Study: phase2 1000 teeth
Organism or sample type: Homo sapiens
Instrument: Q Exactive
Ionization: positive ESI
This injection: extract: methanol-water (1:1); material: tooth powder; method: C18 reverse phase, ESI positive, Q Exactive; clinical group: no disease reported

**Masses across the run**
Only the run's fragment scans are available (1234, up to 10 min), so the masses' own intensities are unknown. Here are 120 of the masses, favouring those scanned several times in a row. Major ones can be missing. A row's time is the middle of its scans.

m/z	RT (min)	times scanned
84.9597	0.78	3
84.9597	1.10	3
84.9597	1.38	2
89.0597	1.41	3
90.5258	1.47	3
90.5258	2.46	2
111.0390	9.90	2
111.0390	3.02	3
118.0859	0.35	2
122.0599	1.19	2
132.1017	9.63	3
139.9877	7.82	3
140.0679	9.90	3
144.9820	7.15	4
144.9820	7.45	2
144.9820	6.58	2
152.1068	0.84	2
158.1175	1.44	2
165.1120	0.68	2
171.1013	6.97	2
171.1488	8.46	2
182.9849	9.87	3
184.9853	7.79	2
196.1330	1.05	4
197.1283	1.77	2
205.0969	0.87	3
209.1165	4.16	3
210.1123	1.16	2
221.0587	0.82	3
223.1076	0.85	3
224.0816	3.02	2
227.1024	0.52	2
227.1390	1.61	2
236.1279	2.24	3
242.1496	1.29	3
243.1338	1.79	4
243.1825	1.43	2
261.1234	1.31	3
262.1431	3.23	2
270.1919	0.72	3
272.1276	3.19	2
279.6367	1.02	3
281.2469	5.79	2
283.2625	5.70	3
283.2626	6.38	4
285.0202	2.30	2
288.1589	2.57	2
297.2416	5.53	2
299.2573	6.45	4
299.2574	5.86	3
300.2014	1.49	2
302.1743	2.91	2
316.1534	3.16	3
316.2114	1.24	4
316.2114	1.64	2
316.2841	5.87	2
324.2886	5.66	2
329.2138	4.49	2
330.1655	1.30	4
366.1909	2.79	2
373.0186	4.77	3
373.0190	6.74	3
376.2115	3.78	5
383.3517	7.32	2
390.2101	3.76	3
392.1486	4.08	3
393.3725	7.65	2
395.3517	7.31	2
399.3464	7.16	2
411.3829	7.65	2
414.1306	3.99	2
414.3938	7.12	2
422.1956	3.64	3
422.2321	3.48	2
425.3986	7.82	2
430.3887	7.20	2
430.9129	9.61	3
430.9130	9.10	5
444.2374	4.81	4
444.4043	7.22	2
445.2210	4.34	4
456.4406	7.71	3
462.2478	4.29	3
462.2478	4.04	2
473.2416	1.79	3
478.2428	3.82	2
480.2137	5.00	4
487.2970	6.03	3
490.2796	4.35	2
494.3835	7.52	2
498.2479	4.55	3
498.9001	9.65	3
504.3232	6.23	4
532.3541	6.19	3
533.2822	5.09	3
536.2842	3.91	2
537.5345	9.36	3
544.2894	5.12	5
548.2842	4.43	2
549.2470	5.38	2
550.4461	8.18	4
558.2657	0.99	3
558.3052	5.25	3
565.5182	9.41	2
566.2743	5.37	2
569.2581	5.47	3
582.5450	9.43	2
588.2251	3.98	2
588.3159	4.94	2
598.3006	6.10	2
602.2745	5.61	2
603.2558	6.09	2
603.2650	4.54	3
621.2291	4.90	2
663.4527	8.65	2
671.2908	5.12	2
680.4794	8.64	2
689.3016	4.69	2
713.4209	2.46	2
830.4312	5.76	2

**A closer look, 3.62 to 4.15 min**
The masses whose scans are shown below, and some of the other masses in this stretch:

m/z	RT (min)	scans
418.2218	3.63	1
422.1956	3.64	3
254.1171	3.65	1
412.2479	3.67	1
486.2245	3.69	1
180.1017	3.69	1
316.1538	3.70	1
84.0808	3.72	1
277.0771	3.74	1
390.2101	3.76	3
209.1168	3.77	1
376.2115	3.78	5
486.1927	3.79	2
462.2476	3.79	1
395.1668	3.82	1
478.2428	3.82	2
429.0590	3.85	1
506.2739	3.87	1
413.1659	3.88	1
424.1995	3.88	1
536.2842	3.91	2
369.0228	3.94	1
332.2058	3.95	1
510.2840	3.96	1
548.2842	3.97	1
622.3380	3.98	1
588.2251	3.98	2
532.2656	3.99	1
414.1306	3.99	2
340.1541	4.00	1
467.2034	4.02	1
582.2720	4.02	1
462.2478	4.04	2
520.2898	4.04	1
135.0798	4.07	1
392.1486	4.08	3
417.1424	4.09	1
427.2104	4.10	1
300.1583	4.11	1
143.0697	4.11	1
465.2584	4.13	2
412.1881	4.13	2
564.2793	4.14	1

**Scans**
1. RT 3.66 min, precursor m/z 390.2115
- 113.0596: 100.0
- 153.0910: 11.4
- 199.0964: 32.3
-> Likely formula C18H28O8 ([M+NH4]+, ion C18H32NO8+). Class: Carboxylic acids and derivatives.
Peak formulas, by exact mass: 113.0596 = C6H9O2+; 153.0910 = C9H13O2+; 199.0964 = C10H15O4+
Ranked candidates for C18H28O8 [M+NH4]+: C=C(C)C(=O)OCCOCCOCCOC(=O)C1CCCCC1C(=O)O (in silico) (8%); C=C(C)C(=O)OCCOCCOCCOC(=O)C1CCC(C(=O)O)CC1 (in silico) (8%); none of these (84%)

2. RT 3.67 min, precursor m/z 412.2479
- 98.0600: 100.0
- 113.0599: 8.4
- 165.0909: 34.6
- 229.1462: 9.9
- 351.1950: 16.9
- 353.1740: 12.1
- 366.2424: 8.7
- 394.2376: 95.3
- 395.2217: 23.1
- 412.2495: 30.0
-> Composition C25H34NO4+; not identified further.
Peak formulas, by exact mass: 98.0600 = C5H8NO+; 113.0599 = C6H9O2+; 165.0909 = C10H13O2+; 351.1950 = C23H27O3+ (loss of C2H7NO); 353.1740 = C22H25O4+ (loss of C3H9N); 366.2424 = C24H32NO2+ (loss of CH2O2); 394.2376 = C25H32NO3+ (loss of H2O); 395.2217 = C25H31O4+ (loss of NH3); 412.2495 = C25H34NO4+ (precursor)

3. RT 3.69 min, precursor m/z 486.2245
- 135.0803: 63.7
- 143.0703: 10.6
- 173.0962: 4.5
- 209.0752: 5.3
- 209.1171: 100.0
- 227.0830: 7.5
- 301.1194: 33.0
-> Tentative composition C24H37ClNO7+.
Peak formulas, by exact mass: 135.0803 = C9H11O+; 143.0703 = C7H11O3+; 173.0962 = C12H13O+; 209.1171 = C12H17O3+; 227.0830 = C12H16ClO2+; 301.1194 = C15H22ClO4+

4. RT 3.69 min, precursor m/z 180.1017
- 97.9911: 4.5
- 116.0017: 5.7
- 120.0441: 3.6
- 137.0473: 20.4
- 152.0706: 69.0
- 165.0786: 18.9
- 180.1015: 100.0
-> [M+H]+ of C10H13NO2; best candidate, uncertain: ethyl 4-(methylamino)benzoate, CCOC(=O)c1ccc(NC)cc1. Class: Benzene and substituted derivatives.
Peak formulas, by exact mass: 120.0441 = C7H6NO+ (loss of C3H8O); 137.0473 = C7H7NO2+•; 152.0706 = C8H10NO2+ (loss of C2H4); 165.0786 = C9H11NO2+•; 180.1015 = C10H14NO2+ (precursor)
Ranked candidates for C10H13NO2 [M+H]+: ethyl 4-(methylamino)benzoate, CCOC(=O)c1ccc(NC)cc1 (54%); none of these (46%)

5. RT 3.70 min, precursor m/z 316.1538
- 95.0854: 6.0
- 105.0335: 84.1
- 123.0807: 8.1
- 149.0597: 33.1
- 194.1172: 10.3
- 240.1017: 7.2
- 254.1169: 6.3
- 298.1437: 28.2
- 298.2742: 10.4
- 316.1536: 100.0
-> Likely formula C18H21NO4 ([M+H]+, ion C18H22NO4+).
Peak formulas, by exact mass: 95.0854 = C7H11+; 105.0335 = C7H5O+; 123.0807 = C8H11O+; 149.0597 = C9H9O2+; 194.1172 = C11H16NO2+; 240.1017 = C15H14NO2+ (loss of C3H8O2); 254.1169 = C16H16NO2+ (loss of C2H6O2); 298.1437 = C18H20NO3+ (loss of H2O); 316.1536 = C18H22NO4+ (precursor)

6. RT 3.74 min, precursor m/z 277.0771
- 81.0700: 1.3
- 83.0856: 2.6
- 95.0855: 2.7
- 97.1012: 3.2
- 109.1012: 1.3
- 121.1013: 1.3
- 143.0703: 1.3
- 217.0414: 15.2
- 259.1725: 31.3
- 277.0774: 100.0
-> Composition C19H14Cl+; not identified further. This scan alone may not settle the call.

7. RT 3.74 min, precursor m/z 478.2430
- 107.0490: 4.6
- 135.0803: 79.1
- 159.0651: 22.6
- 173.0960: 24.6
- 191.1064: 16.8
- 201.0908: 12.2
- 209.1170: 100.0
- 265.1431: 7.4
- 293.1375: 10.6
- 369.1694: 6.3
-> Likely formula C25H32O8 ([M+NH4]+, ion C25H36NO8+). Class: Benzene and substituted derivatives.
Peak formulas, by exact mass: 107.0490 = C7H7O+; 135.0803 = C9H11O+; 159.0651 = C7H11O4+; 173.0960 = C12H13O+; 191.1064 = C12H15O2+; 201.0908 = C13H13O2+; 209.1170 = C12H17O3+; 265.1431 = C15H21O4+; 293.1375 = C16H21O5+; 369.1694 = C22H25O5+

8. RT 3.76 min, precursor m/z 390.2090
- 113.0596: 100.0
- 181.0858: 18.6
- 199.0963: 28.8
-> Likely formula C18H28O8 ([M+NH4]+, ion C18H32NO8+). Class: Carboxylic acids and derivatives.
Peak formulas, by exact mass: 113.0596 = C6H9O2+; 181.0858 = C10H13O3+; 199.0963 = C10H15O4+
Ranked candidates for C18H28O8 [M+NH4]+: C=C(C)C(=O)OCCOCCOCCOC(=O)C1CCCCC1C(=O)O (in silico) (8%); C=C(C)C(=O)OCCOCCOCCOC(=O)C1CCC(C(=O)O)CC1 (in silico) (8%); none of these (84%)

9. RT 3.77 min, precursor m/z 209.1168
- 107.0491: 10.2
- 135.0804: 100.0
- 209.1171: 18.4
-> Composition C12H17O3+; not identified further.
Peak formulas, by exact mass: 107.0491 = C7H7O+; 135.0804 = C9H11O+ (loss of C3H6O2); 209.1171 = C12H17O3+ (precursor)

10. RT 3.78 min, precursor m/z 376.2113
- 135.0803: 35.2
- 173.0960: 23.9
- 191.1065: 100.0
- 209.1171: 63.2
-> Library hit: Bisphenol A (2,3-dihydroxypropyl) glycidyl ether; C21H26O5; [M+NH4]+; CC(C)(c1ccc(OCC(O)CO)cc1)c1ccc(OCC2CO2)cc1.
Peak formulas, by exact mass: 135.0803 = C9H11O+; 173.0960 = C12H13O+; 191.1065 = C12H15O2+; 209.1171 = C12H17O3+

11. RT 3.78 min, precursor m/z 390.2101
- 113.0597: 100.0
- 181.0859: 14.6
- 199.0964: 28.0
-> Likely formula C18H28O8 ([M+NH4]+, ion C18H32NO8+). Class: Carboxylic acids and derivatives.
Peak formulas, by exact mass: 113.0597 = C6H9O2+; 181.0859 = C10H13O3+; 199.0964 = C10H15O4+
Ranked candidates for C18H28O8 [M+NH4]+: C=C(C)C(=O)OCCOCCOCCOC(=O)C1CCCCC1C(=O)O (in silico) (8%); C=C(C)C(=O)OCCOCCOCCOC(=O)C1CCC(C(=O)O)CC1 (in silico) (8%); none of these (84%)

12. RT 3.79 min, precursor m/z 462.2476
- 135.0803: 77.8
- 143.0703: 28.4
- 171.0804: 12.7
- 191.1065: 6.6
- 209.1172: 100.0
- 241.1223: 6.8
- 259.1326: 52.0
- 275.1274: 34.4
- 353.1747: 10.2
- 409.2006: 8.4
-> Likely formula C25H32O7 ([M+NH4]+, ion C25H36NO7+). Class: Benzene and substituted derivatives.
Peak formulas, by exact mass: 135.0803 = C9H11O+; 143.0703 = C7H11O3+; 171.0804 = C12H11O+; 191.1065 = C12H15O2+; 209.1172 = C12H17O3+; 241.1223 = C16H17O2+; 259.1326 = C16H19O3+; 275.1274 = C16H19O4+; 353.1747 = C22H25O4+; 409.2006 = C25H29O5+ (loss of 2 H2O + NH3)

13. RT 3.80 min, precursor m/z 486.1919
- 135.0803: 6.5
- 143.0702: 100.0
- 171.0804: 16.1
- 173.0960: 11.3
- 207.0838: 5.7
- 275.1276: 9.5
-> By mass alone: 143.0702 C7H11O3+, 135.0803 C9H11O+. Candidate ion formulas, none certain: C24H33NNaO6S+ 0.22.

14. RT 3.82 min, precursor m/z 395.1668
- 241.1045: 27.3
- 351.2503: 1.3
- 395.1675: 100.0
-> Appears at about the same time as scan 1, and the two masses fit one molecule, C18H28O8, as [M+NH4]+ there and [M+Na]+ here. The ion is then C18H28NaO8+.
Peak formulas, by exact mass: 241.1045 = C10H18NaO5+; 395.1675 = C18H28NaO8+ (precursor)
Ranked candidates for C18H28O8 [M+Na]+: C=C(C)C(=O)OCCOCCOCCOC(=O)C1CCCCC1C(=O)O (in silico) (12%); C=C(C)C(=O)OC(O)(OC(=O)C(=C)C)C(C)(C)C1OCC(C)(CO)CO1 (3%); none of these (85%)

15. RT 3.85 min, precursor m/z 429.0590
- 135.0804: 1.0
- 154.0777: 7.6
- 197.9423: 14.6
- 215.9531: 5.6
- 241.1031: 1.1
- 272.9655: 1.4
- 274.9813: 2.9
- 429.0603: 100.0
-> Reads as inorganic or metal-containing ion.

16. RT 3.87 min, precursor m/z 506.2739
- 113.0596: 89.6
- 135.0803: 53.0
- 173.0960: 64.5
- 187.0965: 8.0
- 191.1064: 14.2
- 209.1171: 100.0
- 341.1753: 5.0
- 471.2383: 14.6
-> Likely formula C27H36O8 ([M+NH4]+, ion C27H40NO8+). Class: Benzene and substituted derivatives.
Peak formulas, by exact mass: 113.0596 = C6H9O2+; 135.0803 = C9H11O+; 173.0960 = C12H13O+; 187.0965 = C9H15O4+; 191.1064 = C12H15O2+; 209.1171 = C12H17O3+; 341.1753 = C21H25O4+; 471.2383 = C27H35O7+ (loss of H2O + NH3)

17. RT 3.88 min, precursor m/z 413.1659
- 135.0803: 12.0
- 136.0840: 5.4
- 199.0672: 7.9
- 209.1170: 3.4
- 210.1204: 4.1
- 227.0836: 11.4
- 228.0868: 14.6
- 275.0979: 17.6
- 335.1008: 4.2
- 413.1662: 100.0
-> Candidate ion formulas, none certain: C20H24F3N2O4+ 0.80; C17H25N4O8+ 0.19. Top candidate: [M+H]+ of C20H23F3N2O4. Assuming C20H24F3N2O4+: assigned product ions: 335.1008 C17H14F3N2O2+, 209.1170 C12H17O3+, 135.0803 C9H11O+.

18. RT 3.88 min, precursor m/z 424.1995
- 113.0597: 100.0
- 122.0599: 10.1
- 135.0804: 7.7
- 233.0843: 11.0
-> By mass alone: 135.0804 C9H11O+, 122.0599 C7H8NO+, 113.0597 C6H9O2+. Candidate ion formulas, none certain: C18H34NO8S+ 0.49.

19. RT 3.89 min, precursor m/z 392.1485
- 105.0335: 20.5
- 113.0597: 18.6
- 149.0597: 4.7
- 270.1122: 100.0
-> Tentative composition C23H22NO5+.
Peak formulas, by exact mass: 105.0335 = C7H5O+; 113.0597 = C6H9O2+; 149.0597 = C9H9O2+; 270.1122 = C16H16NO3+

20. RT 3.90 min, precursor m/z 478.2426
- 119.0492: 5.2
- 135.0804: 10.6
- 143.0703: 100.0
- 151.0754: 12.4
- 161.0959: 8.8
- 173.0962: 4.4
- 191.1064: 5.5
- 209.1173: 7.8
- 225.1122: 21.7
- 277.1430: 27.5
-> Likely formula C25H32O8 ([M+NH4]+, ion C25H36NO8+). Class: Benzene and substituted derivatives.
Peak formulas, by exact mass: 119.0492 = C8H7O+; 135.0804 = C9H11O+; 143.0703 = C7H11O3+; 151.0754 = C9H11O2+; 161.0959 = C11H13O+; 173.0962 = C12H13O+; 191.1064 = C12H15O2+; 209.1173 = C12H17O3+; 225.1122 = C12H17O4+; 277.1430 = C16H21O4+
Ranked candidates for C25H32O8 [M+NH4]+: C=C(C)C(=O)OCC(O)COc1ccc(C(C)(C)c2ccc(OCC(O)COO)cc2)cc1 (in silico) (15%); none of these (85%)

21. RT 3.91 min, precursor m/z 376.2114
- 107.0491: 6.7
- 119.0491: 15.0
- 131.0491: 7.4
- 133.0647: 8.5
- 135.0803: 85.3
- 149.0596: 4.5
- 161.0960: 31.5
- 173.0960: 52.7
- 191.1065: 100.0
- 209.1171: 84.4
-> C21H26O5, seen as [M+NH4]+. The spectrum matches Bisphenol A (2,3-dihydroxypropyl) glycidyl ether, CC(C)(c1ccc(OCC(O)CO)cc1)c1ccc(OCC2CO2)cc1 (MSI level 2).
Peak formulas, by exact mass: 133.0647 = C9H9O+; 135.0803 = C9H11O+; 161.0960 = C11H13O+; 173.0960 = C12H13O+; 191.1065 = C12H15O2+; 209.1171 = C12H17O3+

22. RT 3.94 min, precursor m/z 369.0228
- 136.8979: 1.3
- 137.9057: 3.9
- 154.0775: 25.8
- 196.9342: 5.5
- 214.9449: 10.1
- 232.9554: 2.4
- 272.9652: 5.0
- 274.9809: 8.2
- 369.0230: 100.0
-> Reads as inorganic or metal-containing ion.

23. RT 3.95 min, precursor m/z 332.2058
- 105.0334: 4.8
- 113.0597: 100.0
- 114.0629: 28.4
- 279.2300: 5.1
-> Likely formula C16H26O6 ([M+NH4]+, ion C16H30NO6+). This scan alone may not settle the call.
Peak formulas, by exact mass: 105.0334 = C7H5O+; 113.0597 = C6H9O2+

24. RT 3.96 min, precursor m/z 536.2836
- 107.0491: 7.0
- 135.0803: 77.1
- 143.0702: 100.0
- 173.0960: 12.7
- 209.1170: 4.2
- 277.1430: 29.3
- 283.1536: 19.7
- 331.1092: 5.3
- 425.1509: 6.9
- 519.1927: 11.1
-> Candidate ion formulas, none certain: C28H42NO9+ 0.61. Top candidate: [M+NH4]+ of C28H38O9. Assuming C28H42NO9+: assigned ions: 283.1536 C15H23O5+, 277.1430 C16H21O4+, 209.1170 C12H17O3+, 173.0960 C12H13O+, 143.0702 C7H11O3+, 135.0803 C9H11O+, 107.0491 C7H7O+.

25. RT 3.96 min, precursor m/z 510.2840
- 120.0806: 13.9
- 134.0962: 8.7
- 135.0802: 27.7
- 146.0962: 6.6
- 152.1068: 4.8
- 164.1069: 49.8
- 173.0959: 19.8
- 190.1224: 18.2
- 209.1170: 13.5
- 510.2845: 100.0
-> Likely formula C30H39NO6 ([M+H]+, ion C30H40NO6+). Class: Benzene and substituted derivatives.
Peak formulas, by exact mass: 120.0806 = C8H10N+; 134.0962 = C9H12N+; 135.0802 = C9H11O+; 146.0962 = C10H12N+; 152.1068 = C9H14NO+; 164.1069 = C10H14NO+; 173.0959 = C12H13O+; 190.1224 = C12H16NO+; 209.1170 = C12H17O3+; 510.2845 = C30H40NO6+ (precursor)

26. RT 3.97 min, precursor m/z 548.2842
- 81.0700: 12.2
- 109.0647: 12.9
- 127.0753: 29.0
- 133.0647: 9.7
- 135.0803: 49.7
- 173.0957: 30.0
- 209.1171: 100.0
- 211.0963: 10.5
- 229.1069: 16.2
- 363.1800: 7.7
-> Likely formula C29H38O9 ([M+NH4]+, ion C29H42NO9+). Class: Benzene and substituted derivatives.
Peak formulas, by exact mass: 81.0700 = C6H9+; 109.0647 = C7H9O+; 127.0753 = C7H11O2+; 133.0647 = C9H9O+; 135.0803 = C9H11O+; 173.0957 = C12H13O+; 209.1171 = C12H17O3+; 211.0963 = C11H15O4+; 229.1069 = C11H17O5+; 363.1800 = C20H27O6+

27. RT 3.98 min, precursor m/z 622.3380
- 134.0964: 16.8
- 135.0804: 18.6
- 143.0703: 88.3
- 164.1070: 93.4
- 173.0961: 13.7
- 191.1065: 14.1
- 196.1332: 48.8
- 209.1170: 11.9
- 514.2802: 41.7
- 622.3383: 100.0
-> By mass alone: 164.1070 C10H14NO+, 143.0703 C7H11O3+, 135.0804 C9H11O+, 134.0964 C9H12N+. Candidate ion formulas, none certain: C36H48NO8+ 0.18.

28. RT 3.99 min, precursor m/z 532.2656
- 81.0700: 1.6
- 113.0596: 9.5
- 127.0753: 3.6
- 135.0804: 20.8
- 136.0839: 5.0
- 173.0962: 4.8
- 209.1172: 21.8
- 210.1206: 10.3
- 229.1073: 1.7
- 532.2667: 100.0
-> Appears at about the same time as scan 25, and together they fit one molecule, C30H39NO6, as [M+H]+ there and [M+Na]+ here. That would make the ion C30H39NNaO6+.
Peak formulas, by exact mass: 81.0700 = C6H9+; 113.0596 = C6H9O2+; 127.0753 = C7H11O2+; 135.0804 = C9H11O+; 173.0962 = C12H13O+; 209.1172 = C12H17O3+; 229.1073 = C11H17O5+; 532.2667 = C30H39NNaO6+ (precursor)

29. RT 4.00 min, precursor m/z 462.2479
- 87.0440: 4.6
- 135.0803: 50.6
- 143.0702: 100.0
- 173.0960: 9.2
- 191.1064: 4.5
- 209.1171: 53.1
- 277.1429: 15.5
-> Likely formula C25H32O7 ([M+NH4]+, ion C25H36NO7+). Class: Benzene and substituted derivatives.
Peak formulas, by exact mass: 87.0440 = C4H7O2+; 135.0803 = C9H11O+; 143.0702 = C7H11O3+; 173.0960 = C12H13O+; 191.1064 = C12H15O2+; 209.1171 = C12H17O3+; 277.1429 = C16H21O4+
Ranked candidates for C25H32O7 [M+NH4]+: C=C(C)C(=O)OCC(O)COc1ccc(C(C)(C)c2ccc(OCC(O)CO)cc2)cc1 (in silico) (23%); none of these (77%)

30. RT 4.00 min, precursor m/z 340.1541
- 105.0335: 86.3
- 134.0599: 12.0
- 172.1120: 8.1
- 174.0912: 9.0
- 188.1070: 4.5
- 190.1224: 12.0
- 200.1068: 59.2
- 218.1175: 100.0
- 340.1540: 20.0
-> Composition C20H22NO4+; not identified further.
Peak formulas, by exact mass: 105.0335 = C7H5O+; 134.0599 = C8H8NO+; 172.1120 = C12H14N+; 174.0912 = C11H12NO+; 188.1070 = C12H14NO+; 190.1224 = C12H16NO+; 200.1068 = C13H14NO+; 218.1175 = C13H16NO2+; 340.1540 = C20H22NO4+ (precursor)

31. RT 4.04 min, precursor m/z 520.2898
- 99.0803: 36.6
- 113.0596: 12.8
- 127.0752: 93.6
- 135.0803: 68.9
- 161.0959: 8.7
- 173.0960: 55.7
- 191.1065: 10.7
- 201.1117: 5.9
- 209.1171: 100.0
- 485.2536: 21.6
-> Likely formula C28H38O8 ([M+NH4]+, ion C28H42NO8+). Class: Benzene and substituted derivatives.
Peak formulas, by exact mass: 99.0803 = C6H11O+; 113.0596 = C6H9O2+; 127.0752 = C7H11O2+; 135.0803 = C9H11O+; 161.0959 = C11H13O+; 173.0960 = C12H13O+; 191.1065 = C12H15O2+; 201.1117 = C10H17O4+; 209.1171 = C12H17O3+; 485.2536 = C28H37O7+ (loss of H2O + NH3)

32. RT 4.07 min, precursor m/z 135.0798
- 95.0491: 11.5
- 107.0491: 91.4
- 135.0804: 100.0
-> Composition C9H11O+; not identified further. Class: Phenol ethers.
Peak formulas, by exact mass: 95.0491 = C6H7O+ (loss of C3H4); 107.0491 = C7H7O+ (loss of C2H4); 135.0804 = C9H11O+ (precursor)

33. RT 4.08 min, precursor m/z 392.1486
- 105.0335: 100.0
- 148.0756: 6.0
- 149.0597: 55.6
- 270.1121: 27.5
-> Likely formula C23H21NO5 ([M+H]+, ion C23H22NO5+). Class: Benzene and substituted derivatives.
Peak formulas, by exact mass: 105.0335 = C7H5O+; 148.0756 = C9H10NO+; 149.0597 = C9H9O2+; 270.1121 = C16H16NO3+

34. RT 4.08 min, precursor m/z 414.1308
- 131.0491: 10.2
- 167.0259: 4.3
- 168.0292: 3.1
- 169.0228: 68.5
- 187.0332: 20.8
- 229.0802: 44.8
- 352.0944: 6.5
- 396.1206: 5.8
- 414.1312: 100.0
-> Composition C23H21NNaO5+; not identified further. This ion alone may not settle the call. Some main peaks are unassigned, so the spectrum may be mixed.

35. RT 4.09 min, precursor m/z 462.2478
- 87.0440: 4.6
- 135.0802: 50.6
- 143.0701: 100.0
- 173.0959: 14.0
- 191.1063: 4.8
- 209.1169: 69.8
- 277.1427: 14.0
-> Likely formula C25H32O7 ([M+NH4]+, ion C25H36NO7+). Class: Benzene and substituted derivatives.
Peak formulas, by exact mass: 87.0440 = C4H7O2+; 135.0802 = C9H11O+; 143.0701 = C7H11O3+; 173.0959 = C12H13O+; 191.1063 = C12H15O2+; 209.1169 = C12H17O3+; 277.1427 = C16H21O4+
Ranked candidates for C25H32O7 [M+NH4]+: C=C(C)C(=O)OCC(O)COc1ccc(C(C)(C)c2ccc(OCC(O)CO)cc2)cc1 (in silico) (23%); none of these (77%)

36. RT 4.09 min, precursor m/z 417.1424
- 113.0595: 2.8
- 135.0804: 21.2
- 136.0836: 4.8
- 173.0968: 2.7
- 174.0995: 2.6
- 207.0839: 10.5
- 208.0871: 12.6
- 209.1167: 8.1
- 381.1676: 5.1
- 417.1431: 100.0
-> Best structure, with high confidence: CC(C)(c1ccc(OCC(O)CO)cc1)c1ccc(OCC(O)CCl)cc1 (C21H27ClO5, [M+Na]+). Class: Benzene and substituted derivatives.
Peak formulas, by exact mass: 113.0595 = C6H9O2+; 135.0804 = C9H11O+; 173.0968 = C12H13O+; 209.1167 = C12H17O3+; 381.1676 = C21H26NaO5+ (loss of HCl); 417.1431 = C21H27ClNaO5+ (precursor)
Ranked candidates for C21H27ClO5 [M+Na]+: CC(C)(c1ccc(OCC(O)CO)cc1)c1ccc(OCC(O)CCl)cc1 (95%); none of these (5%)

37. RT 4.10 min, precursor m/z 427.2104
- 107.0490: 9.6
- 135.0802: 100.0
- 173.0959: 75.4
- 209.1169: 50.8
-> Comes out with scan 29, and the two masses fit one molecule, C25H32O7, as [M+NH4]+ there and [M+H-H2O]+ here. That would make the ion C25H31O6+.
Peak formulas, by exact mass: 107.0490 = C7H7O+; 135.0802 = C9H11O+; 173.0959 = C12H13O+; 209.1169 = C12H17O3+

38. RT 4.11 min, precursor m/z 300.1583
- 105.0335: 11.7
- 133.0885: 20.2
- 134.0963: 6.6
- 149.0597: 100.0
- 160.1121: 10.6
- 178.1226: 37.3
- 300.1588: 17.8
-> Likely formula C18H21NO3 ([M+H]+, ion C18H22NO3+). Class: Benzene and substituted derivatives.
Peak formulas, by exact mass: 105.0335 = C7H5O+; 134.0963 = C9H12N+; 149.0597 = C9H9O2+; 160.1121 = C11H14N+; 178.1226 = C11H16NO+; 300.1588 = C18H22NO3+ (precursor)
Ranked candidates for C18H21NO3 [M+H]+: Cc1cccc(N(CCO)CCOC(=O)c2ccccc2)c1 (in silico) (12%); Cc1ccc(N(CCO)CCOC(=O)c2ccccc2)cc1 (in silico) (3%); none of these (85%)

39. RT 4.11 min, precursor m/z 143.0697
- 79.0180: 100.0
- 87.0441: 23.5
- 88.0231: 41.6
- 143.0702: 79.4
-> Composition C7H11O3+; not identified further.
Peak formulas, by exact mass: 79.0180 = C5H3O+; 87.0441 = C4H7O2+ (loss of C3H4O); 143.0702 = C7H11O3+ (precursor)
Ranked candidates for C7H10O3 [M+H]+: Glycidyl methacrylate, C=C(C)C(=O)OCC1CO1 (15%); Diallyl carbonate, C=CCOC(=O)OCC=C (4%); none of these (81%)

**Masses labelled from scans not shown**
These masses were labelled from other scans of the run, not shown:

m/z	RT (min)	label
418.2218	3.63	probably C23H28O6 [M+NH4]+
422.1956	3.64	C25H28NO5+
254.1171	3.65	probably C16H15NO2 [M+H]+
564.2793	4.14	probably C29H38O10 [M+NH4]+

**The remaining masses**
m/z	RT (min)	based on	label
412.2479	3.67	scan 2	C25H34NO4+
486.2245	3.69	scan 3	tentatively C24H37ClNO7+
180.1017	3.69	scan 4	tentatively ethyl 4-(methylamino)benzoate, C10H13NO2 [M+H]+
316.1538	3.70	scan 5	probably C18H21NO4 [M+H]+
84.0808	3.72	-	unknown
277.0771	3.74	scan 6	probably C19H14Cl+
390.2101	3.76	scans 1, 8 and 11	probably C18H28O8 [M+NH4]+
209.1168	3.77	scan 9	C12H17O3+
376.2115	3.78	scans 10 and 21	putatively Bisphenol A (2,3-dihydroxypropyl) glycidyl ether, C21H26O5 [M+NH4]+, usually a lab contaminant
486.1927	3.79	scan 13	unknown
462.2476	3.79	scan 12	probably C25H32O7 [M+NH4]+
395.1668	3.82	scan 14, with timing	probably [M+Na]+ of the molecule that gives 390.2101 (C18H28O8)
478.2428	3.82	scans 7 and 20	probably C25H32O8 [M+NH4]+
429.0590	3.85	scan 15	probably an inorganic or metal-containing ion
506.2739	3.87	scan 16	probably C27H36O8 [M+NH4]+
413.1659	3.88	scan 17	unknown
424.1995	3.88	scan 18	unknown
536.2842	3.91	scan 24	unknown
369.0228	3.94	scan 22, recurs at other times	probably an inorganic or metal-containing ion (perhaps background, or a peak's tail)
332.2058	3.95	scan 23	probably C16H26O6 [M+NH4]+
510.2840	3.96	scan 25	probably C30H39NO6 [M+H]+
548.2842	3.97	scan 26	probably C29H38O9 [M+NH4]+
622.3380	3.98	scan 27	unknown
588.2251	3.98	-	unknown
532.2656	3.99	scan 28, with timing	probably [M+Na]+ of the molecule that gives 510.2840 (C30H39NO6)
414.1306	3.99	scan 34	probably C23H21NNaO5+ (the spectrum may be mixed)
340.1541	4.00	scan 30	C20H22NO4+
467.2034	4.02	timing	probably [M+Na]+ of the molecule that gives 462.2478 (C25H32O7)
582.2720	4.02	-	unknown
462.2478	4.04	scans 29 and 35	probably C25H32O7 [M+NH4]+
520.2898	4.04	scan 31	probably C28H38O8 [M+NH4]+
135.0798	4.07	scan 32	C9H11O+
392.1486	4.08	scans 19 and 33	probably C23H21NO5 [M+H]+
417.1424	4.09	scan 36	CC(C)(c1ccc(OCC(O)CO)cc1)c1ccc(OCC(O)CCl)cc1, C21H27ClO5 [M+Na]+
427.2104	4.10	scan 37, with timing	probably [M+H-H2O]+ of the molecule that gives 462.2478 (C25H32O7)
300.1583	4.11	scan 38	probably C18H21NO3 [M+H]+
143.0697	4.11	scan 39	C7H11O3+
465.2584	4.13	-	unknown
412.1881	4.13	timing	probably [M+NH4]+ of the molecule that gives 417.1424 (CC(C)(c1ccc(OCC(O)CO)cc1)c1ccc(OCC(O)CCl)cc1)

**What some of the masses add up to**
- At 3.76 min, 2 masses probably come from one molecule, C18H28O8: 390.2101 [M+NH4]+ and 395.1668 [M+Na]+.
- At 3.96 min, 2 masses probably come from one molecule, C30H39NO6: 510.2840 [M+H]+ and 532.2656 [M+Na]+.
- At 4.04 min, 3 masses probably come from one molecule, C25H32O7: 462.2478 [M+NH4]+, 467.2034 [M+Na]+ and 427.2104 [M+H-H2O]+.
- At 4.09 min, 2 masses probably come from one molecule, CC(C)(c1ccc(OCC(O)CO)cc1)c1ccc(OCC(O)CCl)cc1 (C21H27ClO5): 417.1424 [M+Na]+ and 412.1881 [M+NH4]+.